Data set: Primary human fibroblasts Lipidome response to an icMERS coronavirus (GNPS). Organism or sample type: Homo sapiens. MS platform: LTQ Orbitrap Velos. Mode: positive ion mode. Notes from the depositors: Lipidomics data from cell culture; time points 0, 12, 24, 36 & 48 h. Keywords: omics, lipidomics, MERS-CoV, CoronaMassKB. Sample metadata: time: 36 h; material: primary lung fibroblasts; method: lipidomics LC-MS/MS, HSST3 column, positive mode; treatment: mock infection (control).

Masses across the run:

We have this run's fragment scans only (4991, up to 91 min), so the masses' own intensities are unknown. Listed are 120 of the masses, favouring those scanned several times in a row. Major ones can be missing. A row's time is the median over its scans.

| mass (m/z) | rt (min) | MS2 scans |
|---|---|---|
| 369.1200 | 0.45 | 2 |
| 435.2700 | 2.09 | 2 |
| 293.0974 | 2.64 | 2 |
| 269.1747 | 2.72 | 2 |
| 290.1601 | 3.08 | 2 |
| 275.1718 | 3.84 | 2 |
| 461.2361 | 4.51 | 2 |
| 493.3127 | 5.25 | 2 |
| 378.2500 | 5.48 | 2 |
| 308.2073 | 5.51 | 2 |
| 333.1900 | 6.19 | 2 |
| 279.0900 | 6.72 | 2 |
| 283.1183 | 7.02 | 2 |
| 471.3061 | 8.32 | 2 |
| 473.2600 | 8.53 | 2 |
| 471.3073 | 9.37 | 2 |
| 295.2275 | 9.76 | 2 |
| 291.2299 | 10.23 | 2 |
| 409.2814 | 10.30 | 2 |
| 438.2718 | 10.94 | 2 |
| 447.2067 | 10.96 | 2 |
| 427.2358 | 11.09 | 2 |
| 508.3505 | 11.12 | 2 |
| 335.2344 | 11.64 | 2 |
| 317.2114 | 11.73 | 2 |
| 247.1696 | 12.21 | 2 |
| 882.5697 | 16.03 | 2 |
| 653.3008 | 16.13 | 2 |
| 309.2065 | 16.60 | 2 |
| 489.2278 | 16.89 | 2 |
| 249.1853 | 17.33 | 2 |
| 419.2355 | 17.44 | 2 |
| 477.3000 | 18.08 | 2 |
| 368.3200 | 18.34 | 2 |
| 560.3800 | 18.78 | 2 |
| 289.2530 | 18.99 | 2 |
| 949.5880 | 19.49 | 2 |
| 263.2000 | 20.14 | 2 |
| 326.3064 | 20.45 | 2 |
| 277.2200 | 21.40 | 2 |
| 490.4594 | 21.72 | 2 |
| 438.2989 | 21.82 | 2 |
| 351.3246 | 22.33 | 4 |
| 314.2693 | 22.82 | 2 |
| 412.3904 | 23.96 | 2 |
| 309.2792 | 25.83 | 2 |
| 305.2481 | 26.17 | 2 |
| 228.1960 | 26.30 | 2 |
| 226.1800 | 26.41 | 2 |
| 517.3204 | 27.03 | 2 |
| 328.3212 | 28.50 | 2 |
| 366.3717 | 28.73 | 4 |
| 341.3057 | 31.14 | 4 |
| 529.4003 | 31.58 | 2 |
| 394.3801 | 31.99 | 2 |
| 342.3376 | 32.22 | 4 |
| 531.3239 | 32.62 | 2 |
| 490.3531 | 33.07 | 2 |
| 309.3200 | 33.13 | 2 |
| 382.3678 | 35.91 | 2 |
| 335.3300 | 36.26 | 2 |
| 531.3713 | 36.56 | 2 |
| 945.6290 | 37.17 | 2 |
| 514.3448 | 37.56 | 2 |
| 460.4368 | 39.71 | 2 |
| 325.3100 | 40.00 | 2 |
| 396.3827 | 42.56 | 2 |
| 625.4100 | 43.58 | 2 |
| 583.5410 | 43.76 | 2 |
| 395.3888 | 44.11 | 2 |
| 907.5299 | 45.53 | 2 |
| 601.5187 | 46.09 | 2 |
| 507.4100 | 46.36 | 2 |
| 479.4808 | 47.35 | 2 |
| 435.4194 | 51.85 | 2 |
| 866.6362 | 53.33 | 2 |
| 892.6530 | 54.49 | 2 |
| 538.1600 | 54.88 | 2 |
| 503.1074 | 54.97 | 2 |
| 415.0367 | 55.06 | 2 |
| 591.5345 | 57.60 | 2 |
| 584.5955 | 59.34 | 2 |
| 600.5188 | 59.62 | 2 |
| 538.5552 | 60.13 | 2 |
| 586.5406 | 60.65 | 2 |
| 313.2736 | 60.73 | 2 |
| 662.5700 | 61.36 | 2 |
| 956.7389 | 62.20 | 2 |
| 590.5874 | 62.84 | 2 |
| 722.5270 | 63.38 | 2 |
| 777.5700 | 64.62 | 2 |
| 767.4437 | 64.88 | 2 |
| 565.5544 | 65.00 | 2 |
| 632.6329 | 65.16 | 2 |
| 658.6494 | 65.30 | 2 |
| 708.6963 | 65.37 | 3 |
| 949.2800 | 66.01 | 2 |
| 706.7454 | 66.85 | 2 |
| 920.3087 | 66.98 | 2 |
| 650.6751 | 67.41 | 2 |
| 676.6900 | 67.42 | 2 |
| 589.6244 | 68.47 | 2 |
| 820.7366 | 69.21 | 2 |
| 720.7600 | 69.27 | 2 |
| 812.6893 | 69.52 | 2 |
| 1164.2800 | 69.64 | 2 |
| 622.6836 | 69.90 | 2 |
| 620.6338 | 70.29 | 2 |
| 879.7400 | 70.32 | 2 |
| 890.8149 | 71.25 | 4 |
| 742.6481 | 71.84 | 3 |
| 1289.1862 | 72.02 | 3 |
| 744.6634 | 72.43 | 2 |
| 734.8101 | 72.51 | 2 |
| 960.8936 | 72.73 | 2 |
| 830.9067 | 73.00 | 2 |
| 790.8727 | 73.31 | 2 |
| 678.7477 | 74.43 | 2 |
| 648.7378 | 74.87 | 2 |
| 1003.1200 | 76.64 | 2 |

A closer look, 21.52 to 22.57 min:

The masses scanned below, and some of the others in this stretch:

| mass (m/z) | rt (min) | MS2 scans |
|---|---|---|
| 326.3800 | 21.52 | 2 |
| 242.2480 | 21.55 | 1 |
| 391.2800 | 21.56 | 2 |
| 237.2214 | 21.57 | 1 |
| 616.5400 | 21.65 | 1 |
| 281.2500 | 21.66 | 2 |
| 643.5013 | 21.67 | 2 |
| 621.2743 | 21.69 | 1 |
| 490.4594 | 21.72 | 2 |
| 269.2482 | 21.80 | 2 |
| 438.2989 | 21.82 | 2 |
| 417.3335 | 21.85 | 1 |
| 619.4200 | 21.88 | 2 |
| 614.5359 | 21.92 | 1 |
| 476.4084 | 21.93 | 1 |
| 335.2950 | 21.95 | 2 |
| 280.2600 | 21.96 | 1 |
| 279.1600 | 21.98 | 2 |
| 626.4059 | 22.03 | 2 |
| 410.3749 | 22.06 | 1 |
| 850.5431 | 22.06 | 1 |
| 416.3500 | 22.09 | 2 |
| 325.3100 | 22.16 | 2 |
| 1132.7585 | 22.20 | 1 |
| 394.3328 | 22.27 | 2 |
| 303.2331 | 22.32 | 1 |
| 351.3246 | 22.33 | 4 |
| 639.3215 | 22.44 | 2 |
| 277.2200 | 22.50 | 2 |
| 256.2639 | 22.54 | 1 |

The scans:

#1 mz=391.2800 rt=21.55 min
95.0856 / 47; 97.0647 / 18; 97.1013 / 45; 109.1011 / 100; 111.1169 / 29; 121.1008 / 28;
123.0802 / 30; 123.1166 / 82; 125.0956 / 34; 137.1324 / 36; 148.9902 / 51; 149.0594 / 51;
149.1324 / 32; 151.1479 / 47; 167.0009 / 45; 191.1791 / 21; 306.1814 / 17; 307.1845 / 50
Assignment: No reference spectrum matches. Formula: undetermined. Small ions: 151.1479 C11H19+, 149.1324 C11H17+, 137.1324 C10H17+, 123.1166 C9H15+, 121.1008 C9H13+, 111.1169 C8H15+, 109.1011 C8H13+, 97.1013 C7H13+, 95.0856 C7H11+.

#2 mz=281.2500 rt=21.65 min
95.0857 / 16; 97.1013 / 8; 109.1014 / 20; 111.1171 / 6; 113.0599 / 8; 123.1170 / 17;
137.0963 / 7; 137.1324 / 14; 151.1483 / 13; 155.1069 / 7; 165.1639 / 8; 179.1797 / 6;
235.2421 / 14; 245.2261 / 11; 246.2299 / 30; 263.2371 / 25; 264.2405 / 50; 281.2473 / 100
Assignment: Best ion formula, uncertain: C18H33O2+. (p = 0.73).
Peaks:
- 281.2473 precursor
- 263.2371 C18H31O+ (H2O lost)
- 245.2261 C18H29+ (2 H2O lost)
- 235.2421 C17H31+ (CH2O2 lost)
- 179.1797 C13H23+ (C5H10O2 lost)
- 165.1639 C12H21+ (C6H12O2 lost)
- 155.1069 C9H15O2+ (C9H18 lost)
- 151.1483 C11H19+ (C7H14O2 lost)
- 137.1324 C10H17+ (C8H16O2 lost)
- 137.0963 C9H13O+ (C9H20O lost)
- 123.1170 C9H15+ (C9H18O2 lost)
- 113.0599 C6H9O2+ (C12H24 lost)
- 111.1171 C8H15+ (C10H18O2 lost)
- 109.1014 C8H13+ (C10H20O2 lost)
- 97.1013 C7H13+ (C11H20O2 lost)
- 95.0857 C7H11+ (C11H22O2 lost)

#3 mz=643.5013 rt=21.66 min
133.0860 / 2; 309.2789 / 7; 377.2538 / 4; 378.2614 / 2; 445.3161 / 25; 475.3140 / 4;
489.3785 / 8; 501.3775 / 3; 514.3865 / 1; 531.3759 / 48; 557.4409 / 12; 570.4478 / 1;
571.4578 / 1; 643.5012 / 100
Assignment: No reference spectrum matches. Tentative formulas, best first: C39H67N2O5+, score 0.14.

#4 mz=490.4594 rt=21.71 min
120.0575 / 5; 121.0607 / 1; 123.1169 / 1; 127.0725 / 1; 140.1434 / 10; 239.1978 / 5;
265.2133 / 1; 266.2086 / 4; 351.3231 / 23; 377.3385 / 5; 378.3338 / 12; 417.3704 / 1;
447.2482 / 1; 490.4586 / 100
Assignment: C28H56N7+; most likely C28H55N7 as [M+H]+. No structure assigned. (p = 0.97).
Peaks:
- 490.4586 precursor
- 378.3338 C20H40N7+ (C8H16 lost)
- 377.3385 C21H41N6+ (C7H15N lost)
- 351.3231 C19H39N6+ (C9H17N lost)
- 266.2086 C12H24N7+
- 265.2133 C13H25N6+
- 239.1978 C11H23N6+
- 140.1434 C9H18N+

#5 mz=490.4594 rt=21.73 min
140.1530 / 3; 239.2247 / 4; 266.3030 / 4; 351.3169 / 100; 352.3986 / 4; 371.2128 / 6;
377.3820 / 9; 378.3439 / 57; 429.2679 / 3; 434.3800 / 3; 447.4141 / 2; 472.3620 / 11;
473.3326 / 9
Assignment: Ion formula C28H56N7+; adduct and structure open. This scan alone may not settle the call.

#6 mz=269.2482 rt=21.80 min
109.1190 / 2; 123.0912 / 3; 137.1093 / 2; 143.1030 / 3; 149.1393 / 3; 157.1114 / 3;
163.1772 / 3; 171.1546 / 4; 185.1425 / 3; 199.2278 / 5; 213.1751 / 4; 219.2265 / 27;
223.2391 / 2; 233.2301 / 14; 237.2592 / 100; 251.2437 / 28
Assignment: Best ion formula, uncertain: C17H33O2+.

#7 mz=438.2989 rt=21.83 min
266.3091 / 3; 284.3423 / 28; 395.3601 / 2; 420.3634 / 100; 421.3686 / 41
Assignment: Ion formula C21H45NO6P+; adduct and structure open. This scan alone may not settle the call. Much of the strong signal is not assigned to this ion.

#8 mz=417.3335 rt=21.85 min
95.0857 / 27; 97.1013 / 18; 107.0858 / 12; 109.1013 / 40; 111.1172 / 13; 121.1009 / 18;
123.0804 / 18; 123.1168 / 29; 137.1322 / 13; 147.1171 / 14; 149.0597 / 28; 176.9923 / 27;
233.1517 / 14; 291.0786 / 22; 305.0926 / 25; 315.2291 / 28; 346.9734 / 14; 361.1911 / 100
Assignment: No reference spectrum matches. Formula: undetermined. Small ions: 147.1171 C11H15+, 137.1322 C10H17+, 123.1168 C9H15+, 121.1009 C9H13+, 111.1172 C8H15+, 109.1013 C8H13+, 107.0858 C8H11+, 97.1013 C7H13+, 95.0857 C7H11+.

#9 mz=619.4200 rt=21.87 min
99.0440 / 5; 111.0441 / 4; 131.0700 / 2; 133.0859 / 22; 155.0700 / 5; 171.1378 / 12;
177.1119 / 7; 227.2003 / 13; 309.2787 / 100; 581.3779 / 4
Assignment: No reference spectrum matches. Tentative formulas, best first: C36H59O8+, score 0.55. The first would be C36H58O8 as [M+H]+. Assuming C36H59O8+: assigned product ions: 309.2787 C20H37O2+, 227.2003 C14H27O2+, 171.1378 C10H19O2+, 155.0700 C8H11O3+, 99.0440 C5H7O2+.

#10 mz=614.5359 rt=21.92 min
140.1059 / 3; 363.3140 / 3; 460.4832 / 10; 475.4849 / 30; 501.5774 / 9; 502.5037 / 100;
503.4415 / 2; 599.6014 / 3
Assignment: Reads as inorganic or metal-containing ion. (p = 0.80)

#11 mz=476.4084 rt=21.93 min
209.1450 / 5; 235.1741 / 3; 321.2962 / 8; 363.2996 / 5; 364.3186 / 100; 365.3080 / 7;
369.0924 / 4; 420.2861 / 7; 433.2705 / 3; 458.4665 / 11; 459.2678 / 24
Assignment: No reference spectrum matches. Tentative formulas, best first: C30H54NO3+, score 0.18.

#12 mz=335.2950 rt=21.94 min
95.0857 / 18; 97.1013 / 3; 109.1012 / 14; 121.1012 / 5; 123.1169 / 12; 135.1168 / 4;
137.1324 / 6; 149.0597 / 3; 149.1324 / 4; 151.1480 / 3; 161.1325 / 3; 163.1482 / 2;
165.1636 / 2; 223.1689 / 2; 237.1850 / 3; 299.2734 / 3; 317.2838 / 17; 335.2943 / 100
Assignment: C22H39O2+; most likely C22H38O2 as [M+H]+. No structure assigned. (p = 0.85). Likely class: Fatty Acyls.
Peaks:
- 335.2943 precursor
- 317.2838 C22H37O+ (H2O lost)
- 299.2734 C22H35+ (2 H2O lost)
- 237.1850 C15H25O2+ (C7H14 lost)
- 223.1689 C14H23O2+ (C8H16 lost)
- 165.1636 C12H21+ (C10H18O2 lost)
- 163.1482 C12H19+ (C10H20O2 lost)
- 161.1325 C12H17+ (C10H22O2 lost)
- 151.1480 C11H19+ (C11H20O2 lost)
- 149.1324 C11H17+ (C11H22O2 lost)
- 137.1324 C10H17+ (C12H22O2 lost)
- 135.1168 C10H15+
- 123.1169 C9H15+
- 121.1012 C9H13+
- 109.1012 C8H13+
- 97.1013 C7H13+
- 95.0857 C7H11+

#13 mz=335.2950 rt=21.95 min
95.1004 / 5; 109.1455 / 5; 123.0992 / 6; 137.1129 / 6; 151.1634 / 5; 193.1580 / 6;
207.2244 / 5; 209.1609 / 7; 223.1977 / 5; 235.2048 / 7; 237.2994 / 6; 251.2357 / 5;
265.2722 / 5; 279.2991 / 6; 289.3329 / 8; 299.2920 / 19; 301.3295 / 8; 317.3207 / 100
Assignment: Best ion formula, uncertain: C22H39O2+. Much of the strong signal is not assigned to this ion.

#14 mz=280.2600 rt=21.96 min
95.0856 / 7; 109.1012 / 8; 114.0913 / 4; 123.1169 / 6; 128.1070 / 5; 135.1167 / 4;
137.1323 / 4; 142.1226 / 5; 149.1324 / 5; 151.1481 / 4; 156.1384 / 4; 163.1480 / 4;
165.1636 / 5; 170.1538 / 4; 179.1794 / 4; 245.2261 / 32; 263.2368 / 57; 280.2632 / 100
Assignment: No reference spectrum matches. Formula: undetermined.

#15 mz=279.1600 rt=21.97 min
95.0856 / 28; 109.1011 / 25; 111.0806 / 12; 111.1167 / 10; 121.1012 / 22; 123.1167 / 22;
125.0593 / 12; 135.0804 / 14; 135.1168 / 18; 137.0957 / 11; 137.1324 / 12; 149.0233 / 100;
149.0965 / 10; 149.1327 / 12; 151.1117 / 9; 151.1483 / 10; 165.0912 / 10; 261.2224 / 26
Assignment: C16H23O4+; most likely C16H22O4 as [M+H]+. No structure assigned. (p = 0.94).
Peaks:
- 165.0912 C10H13O2+ (C6H10O2 lost)
- 151.1483 C11H19+ (C5H4O4 lost)
- 151.1117 C10H15O+ (C6H8O3 lost)
- 149.1327 C11H17+ (C5H6O4 lost)
- 149.0965 C10H13O+ (C6H10O3 lost)
- 149.0233 C8H5O3+ (C8H18O lost)
- 137.1324 C10H17+ (C6H6O4 lost)
- 137.0957 C9H13O+ (C7H10O3 lost)
- 135.1168 C10H15+ (C6H8O4 lost)
- 135.0804 C9H11O+ (C7H12O3 lost)
- 125.0593 C7H9O2+ (C9H14O2 lost)
- 123.1167 C9H15+ (C7H8O4 lost)
- 121.1012 C9H13+ (C7H10O4 lost)
- 111.1167 C8H15+ (C8H8O4 lost)
- 111.0806 C7H11O+ (C9H12O3 lost)
- 109.1011 C8H13+ (C8H10O4 lost)
- 95.0856 C7H11+ (C9H12O4 lost)
Ranked candidates for C16H22O4 [M+H]+:
- Dibutyl phthalate, CCCCOC(=O)c1ccccc1C(=O)OCCCC: 0.20
- Diisobutyl phthalate, CC(C)COC(=O)c1ccccc1C(=O)OCC(C)C: 0.11
- MEHP, CCCCC(CC)COC(=O)c1ccccc1C(=O)O: 0.06
- Octyl hydrogen phthalate, CCCCCCCCOC(=O)c1ccccc1C(=O)O: 0.04
- none of these: 0.59

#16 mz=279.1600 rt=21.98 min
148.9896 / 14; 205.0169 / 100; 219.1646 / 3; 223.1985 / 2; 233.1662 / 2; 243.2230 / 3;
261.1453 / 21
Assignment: Ion formula C16H23O4+; adduct and structure open. This scan alone may not settle the call. Much of the strong signal is not assigned to this ion.

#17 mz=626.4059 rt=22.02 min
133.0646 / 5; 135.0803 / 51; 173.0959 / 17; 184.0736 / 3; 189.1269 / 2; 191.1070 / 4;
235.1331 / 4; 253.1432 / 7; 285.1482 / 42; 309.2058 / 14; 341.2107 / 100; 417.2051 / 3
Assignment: C37H56NO7+; most likely C37H52O7 as [M+NH4]+. No structure assigned. (p = 0.95).
Peaks:
- 341.2107 C22H29O3+
- 309.2058 C18H29O4+
- 285.1482 C18H21O3+
- 253.1432 C14H21O4+
- 235.1331 C14H19O3+
- 173.0959 C12H13O+
- 135.0803 C9H11O+
- 133.0646 C9H9O+

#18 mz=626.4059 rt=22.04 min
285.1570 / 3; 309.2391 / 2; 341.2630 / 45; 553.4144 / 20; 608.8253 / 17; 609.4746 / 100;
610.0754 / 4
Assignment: Ion formula C37H56NO7+; adduct and structure open. This scan alone may not settle the call. Much of the strong signal is not assigned to this ion.

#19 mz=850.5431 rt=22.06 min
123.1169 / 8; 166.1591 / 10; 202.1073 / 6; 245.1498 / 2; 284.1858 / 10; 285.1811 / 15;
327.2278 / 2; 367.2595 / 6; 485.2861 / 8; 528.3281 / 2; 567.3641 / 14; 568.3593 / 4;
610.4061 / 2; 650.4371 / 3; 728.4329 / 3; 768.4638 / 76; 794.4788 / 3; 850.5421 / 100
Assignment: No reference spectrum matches. Formula: undetermined. Small ions: 166.1591 C11H20N+, 123.1169 C9H15+.

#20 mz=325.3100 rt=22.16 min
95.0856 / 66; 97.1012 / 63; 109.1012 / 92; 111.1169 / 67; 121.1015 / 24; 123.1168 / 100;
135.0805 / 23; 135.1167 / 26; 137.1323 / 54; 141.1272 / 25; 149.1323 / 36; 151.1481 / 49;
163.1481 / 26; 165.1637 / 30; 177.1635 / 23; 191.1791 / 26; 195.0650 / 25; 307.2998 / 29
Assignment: C21H41O2+; most likely C21H40O2 as [M+H]+. No structure assigned. (p = 0.89).
Peaks:
- 307.2998 C21H39O+ (H2O lost)
- 177.1635 C13H21+
- 165.1637 C12H21+ (C9H20O2 lost)
- 163.1481 C12H19+
- 151.1481 C11H19+ (C10H22O2 lost)
- 149.1323 C11H17+
- 141.1272 C9H17O+ (C12H24O lost)
- 137.1323 C10H17+ (C11H24O2 lost)
- 135.1167 C10H15+
- 123.1168 C9H15+
- 121.1015 C9H13+
- 111.1169 C8H15+
- 109.1012 C8H13+
- 97.1012 C7H13+
- 95.0856 C7H11+

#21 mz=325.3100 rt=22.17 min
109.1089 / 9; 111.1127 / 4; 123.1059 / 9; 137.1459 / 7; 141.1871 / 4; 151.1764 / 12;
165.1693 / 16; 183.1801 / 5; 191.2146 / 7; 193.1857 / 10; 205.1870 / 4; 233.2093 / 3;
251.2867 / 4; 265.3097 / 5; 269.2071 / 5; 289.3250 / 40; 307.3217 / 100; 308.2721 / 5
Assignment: Ion formula C21H41O2+; adduct and structure open. This scan alone may not settle the call. Much of the strong signal is not assigned to this ion.

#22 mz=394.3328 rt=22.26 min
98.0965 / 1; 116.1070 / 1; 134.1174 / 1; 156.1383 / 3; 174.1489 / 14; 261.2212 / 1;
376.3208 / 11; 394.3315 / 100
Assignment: C24H44NO3+; most likely C24H43NO3 as [M+H]+. No structure assigned. (p = 0.88).
Peaks:
- 394.3315 precursor
- 376.3208 C24H42NO2+ (H2O lost)
- 261.2212 C18H29O+ (C6H15NO2 lost)
- 174.1489 C9H20NO2+
- 156.1383 C9H18NO+
- 116.1070 C6H14NO+
- 98.0965 C6H12N+

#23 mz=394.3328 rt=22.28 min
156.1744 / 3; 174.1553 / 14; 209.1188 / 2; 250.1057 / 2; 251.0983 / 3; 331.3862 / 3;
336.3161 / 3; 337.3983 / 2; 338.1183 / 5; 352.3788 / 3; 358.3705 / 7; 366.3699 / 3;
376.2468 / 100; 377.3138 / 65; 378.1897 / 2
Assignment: Ion formula C24H44NO3+; adduct and structure open. This scan alone may not settle the call.

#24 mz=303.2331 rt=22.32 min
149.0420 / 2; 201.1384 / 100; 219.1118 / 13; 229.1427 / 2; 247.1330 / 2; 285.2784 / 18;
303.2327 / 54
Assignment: Best ion formula, uncertain: C20H31O2+. This scan alone may not settle the call. Much of the strong signal is not assigned to this ion.

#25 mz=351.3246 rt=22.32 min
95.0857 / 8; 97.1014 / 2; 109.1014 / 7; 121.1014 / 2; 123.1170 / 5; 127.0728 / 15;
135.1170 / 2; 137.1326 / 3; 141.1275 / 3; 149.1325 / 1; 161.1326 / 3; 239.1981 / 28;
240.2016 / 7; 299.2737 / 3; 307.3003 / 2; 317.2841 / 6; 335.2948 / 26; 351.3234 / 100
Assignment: C19H39N6+; most likely C19H38N6 as [M+H]+. No structure assigned. This scan alone may not settle the call. (p = 0.74).
Peaks:
- 351.3234 precursor
- 239.1981 C11H23N6+ (C8H16 lost)
- 161.1326 C12H17+ (C7H22N6 lost)
- 149.1325 C11H17+
- 137.1326 C10H17+
- 135.1170 C10H15+
- 123.1170 C9H15+
- 121.1014 C9H13+
- 109.1014 C8H13+
- 97.1014 C7H13+
- 95.0857 C7H11+
Ranked candidates for C19H38N6 [M+H]+:
- CC(C)(C)CC(C)(C)Nc1nc(N)nc(NC(C)(C)CC(C)(C)C)n1 (in silico): 0.13
- none of these: 0.87

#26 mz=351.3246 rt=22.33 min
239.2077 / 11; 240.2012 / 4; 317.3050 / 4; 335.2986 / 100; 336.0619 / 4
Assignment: Best ion formula, uncertain: C19H39N6+. This scan alone may not settle the call. Much of the strong signal is not assigned to this ion.

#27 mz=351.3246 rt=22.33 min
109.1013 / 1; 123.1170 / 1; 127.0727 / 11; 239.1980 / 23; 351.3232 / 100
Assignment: C19H39N6+; most likely C19H38N6 as [M+H]+. No structure assigned. (p = 0.80).
Peaks:
- 351.3232 precursor
- 239.1980 C11H23N6+ (C8H16 lost)
Ranked candidates for C19H38N6 [M+H]+:
- CC(C)(C)CC(C)(C)Nc1nc(N)nc(NC(C)(C)CC(C)(C)C)n1 (in silico): 0.18
- none of these: 0.82

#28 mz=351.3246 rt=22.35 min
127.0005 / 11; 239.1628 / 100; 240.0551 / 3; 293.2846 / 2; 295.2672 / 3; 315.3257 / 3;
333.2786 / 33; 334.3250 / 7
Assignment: Best ion formula, uncertain: C19H39N6+. This scan alone may not settle the call. Much of the strong signal is not assigned to this ion.

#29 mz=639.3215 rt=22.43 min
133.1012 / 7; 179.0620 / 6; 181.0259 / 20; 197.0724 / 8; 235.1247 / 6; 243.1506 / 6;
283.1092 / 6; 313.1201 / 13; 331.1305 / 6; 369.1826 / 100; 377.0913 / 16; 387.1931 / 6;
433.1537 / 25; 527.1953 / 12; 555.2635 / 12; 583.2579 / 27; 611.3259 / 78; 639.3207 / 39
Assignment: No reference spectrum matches. Formula: undetermined. Neutral losses: CO to 611.3259, C4H8 to 583.2579. Small ions: 133.1012 C10H13+.

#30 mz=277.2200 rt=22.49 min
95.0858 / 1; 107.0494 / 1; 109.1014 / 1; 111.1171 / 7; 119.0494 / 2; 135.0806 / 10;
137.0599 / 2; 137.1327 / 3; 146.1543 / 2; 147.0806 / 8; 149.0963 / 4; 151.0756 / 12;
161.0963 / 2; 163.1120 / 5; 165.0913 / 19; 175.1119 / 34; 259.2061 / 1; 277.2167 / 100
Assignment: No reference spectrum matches. Formula: undetermined.

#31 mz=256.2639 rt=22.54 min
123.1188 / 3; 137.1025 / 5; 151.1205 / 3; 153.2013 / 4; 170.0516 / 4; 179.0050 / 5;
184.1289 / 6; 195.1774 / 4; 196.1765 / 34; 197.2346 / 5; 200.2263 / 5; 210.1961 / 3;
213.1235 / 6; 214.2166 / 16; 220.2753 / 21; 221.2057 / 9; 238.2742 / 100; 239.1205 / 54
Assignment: Ion formula C16H34NO+; adduct and structure open. This scan alone may not settle the call.

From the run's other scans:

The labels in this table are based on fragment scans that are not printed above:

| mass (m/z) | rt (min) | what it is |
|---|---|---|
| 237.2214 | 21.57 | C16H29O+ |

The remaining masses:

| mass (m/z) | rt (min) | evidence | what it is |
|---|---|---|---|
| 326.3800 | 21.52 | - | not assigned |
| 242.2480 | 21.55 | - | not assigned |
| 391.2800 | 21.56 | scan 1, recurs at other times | not assigned (perhaps background, or a peak's tail) |
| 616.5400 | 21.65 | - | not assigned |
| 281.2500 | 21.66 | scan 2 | tentatively C18H33O2+ |
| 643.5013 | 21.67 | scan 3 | not assigned |
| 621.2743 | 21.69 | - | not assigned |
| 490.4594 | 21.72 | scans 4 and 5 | probably C28H55N7 [M+H]+ |
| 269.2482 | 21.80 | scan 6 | tentatively C17H33O2+ |
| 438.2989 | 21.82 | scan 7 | probably C21H45NO6P+ (the spectrum may be mixed) |
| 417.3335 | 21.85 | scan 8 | not assigned |
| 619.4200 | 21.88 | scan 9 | not assigned |
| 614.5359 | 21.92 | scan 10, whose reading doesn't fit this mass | not assigned |
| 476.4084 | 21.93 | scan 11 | not assigned |
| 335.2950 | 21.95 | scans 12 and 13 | probably C22H38O2 [M+H]+ |
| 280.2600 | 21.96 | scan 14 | not assigned |
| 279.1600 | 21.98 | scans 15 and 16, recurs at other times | probably C16H22O4 [M+H]+ (perhaps background, or a peak's tail) |
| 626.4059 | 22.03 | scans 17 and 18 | probably C37H52O7 [M+NH4]+ |
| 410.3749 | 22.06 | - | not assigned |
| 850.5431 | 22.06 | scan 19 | not assigned |
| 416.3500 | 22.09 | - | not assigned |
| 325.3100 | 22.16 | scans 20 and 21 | probably C21H40O2 [M+H]+ |
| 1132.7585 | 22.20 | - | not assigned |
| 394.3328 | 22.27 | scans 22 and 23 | probably C24H43NO3 [M+H]+ |
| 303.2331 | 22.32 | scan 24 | tentatively C20H31O2+ (the spectrum may be mixed) |
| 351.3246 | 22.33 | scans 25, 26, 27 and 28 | probably C19H38N6 [M+H]+ |
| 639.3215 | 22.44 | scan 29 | not assigned |
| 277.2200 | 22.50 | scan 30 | not assigned |
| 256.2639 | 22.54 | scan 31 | probably C16H34NO+ |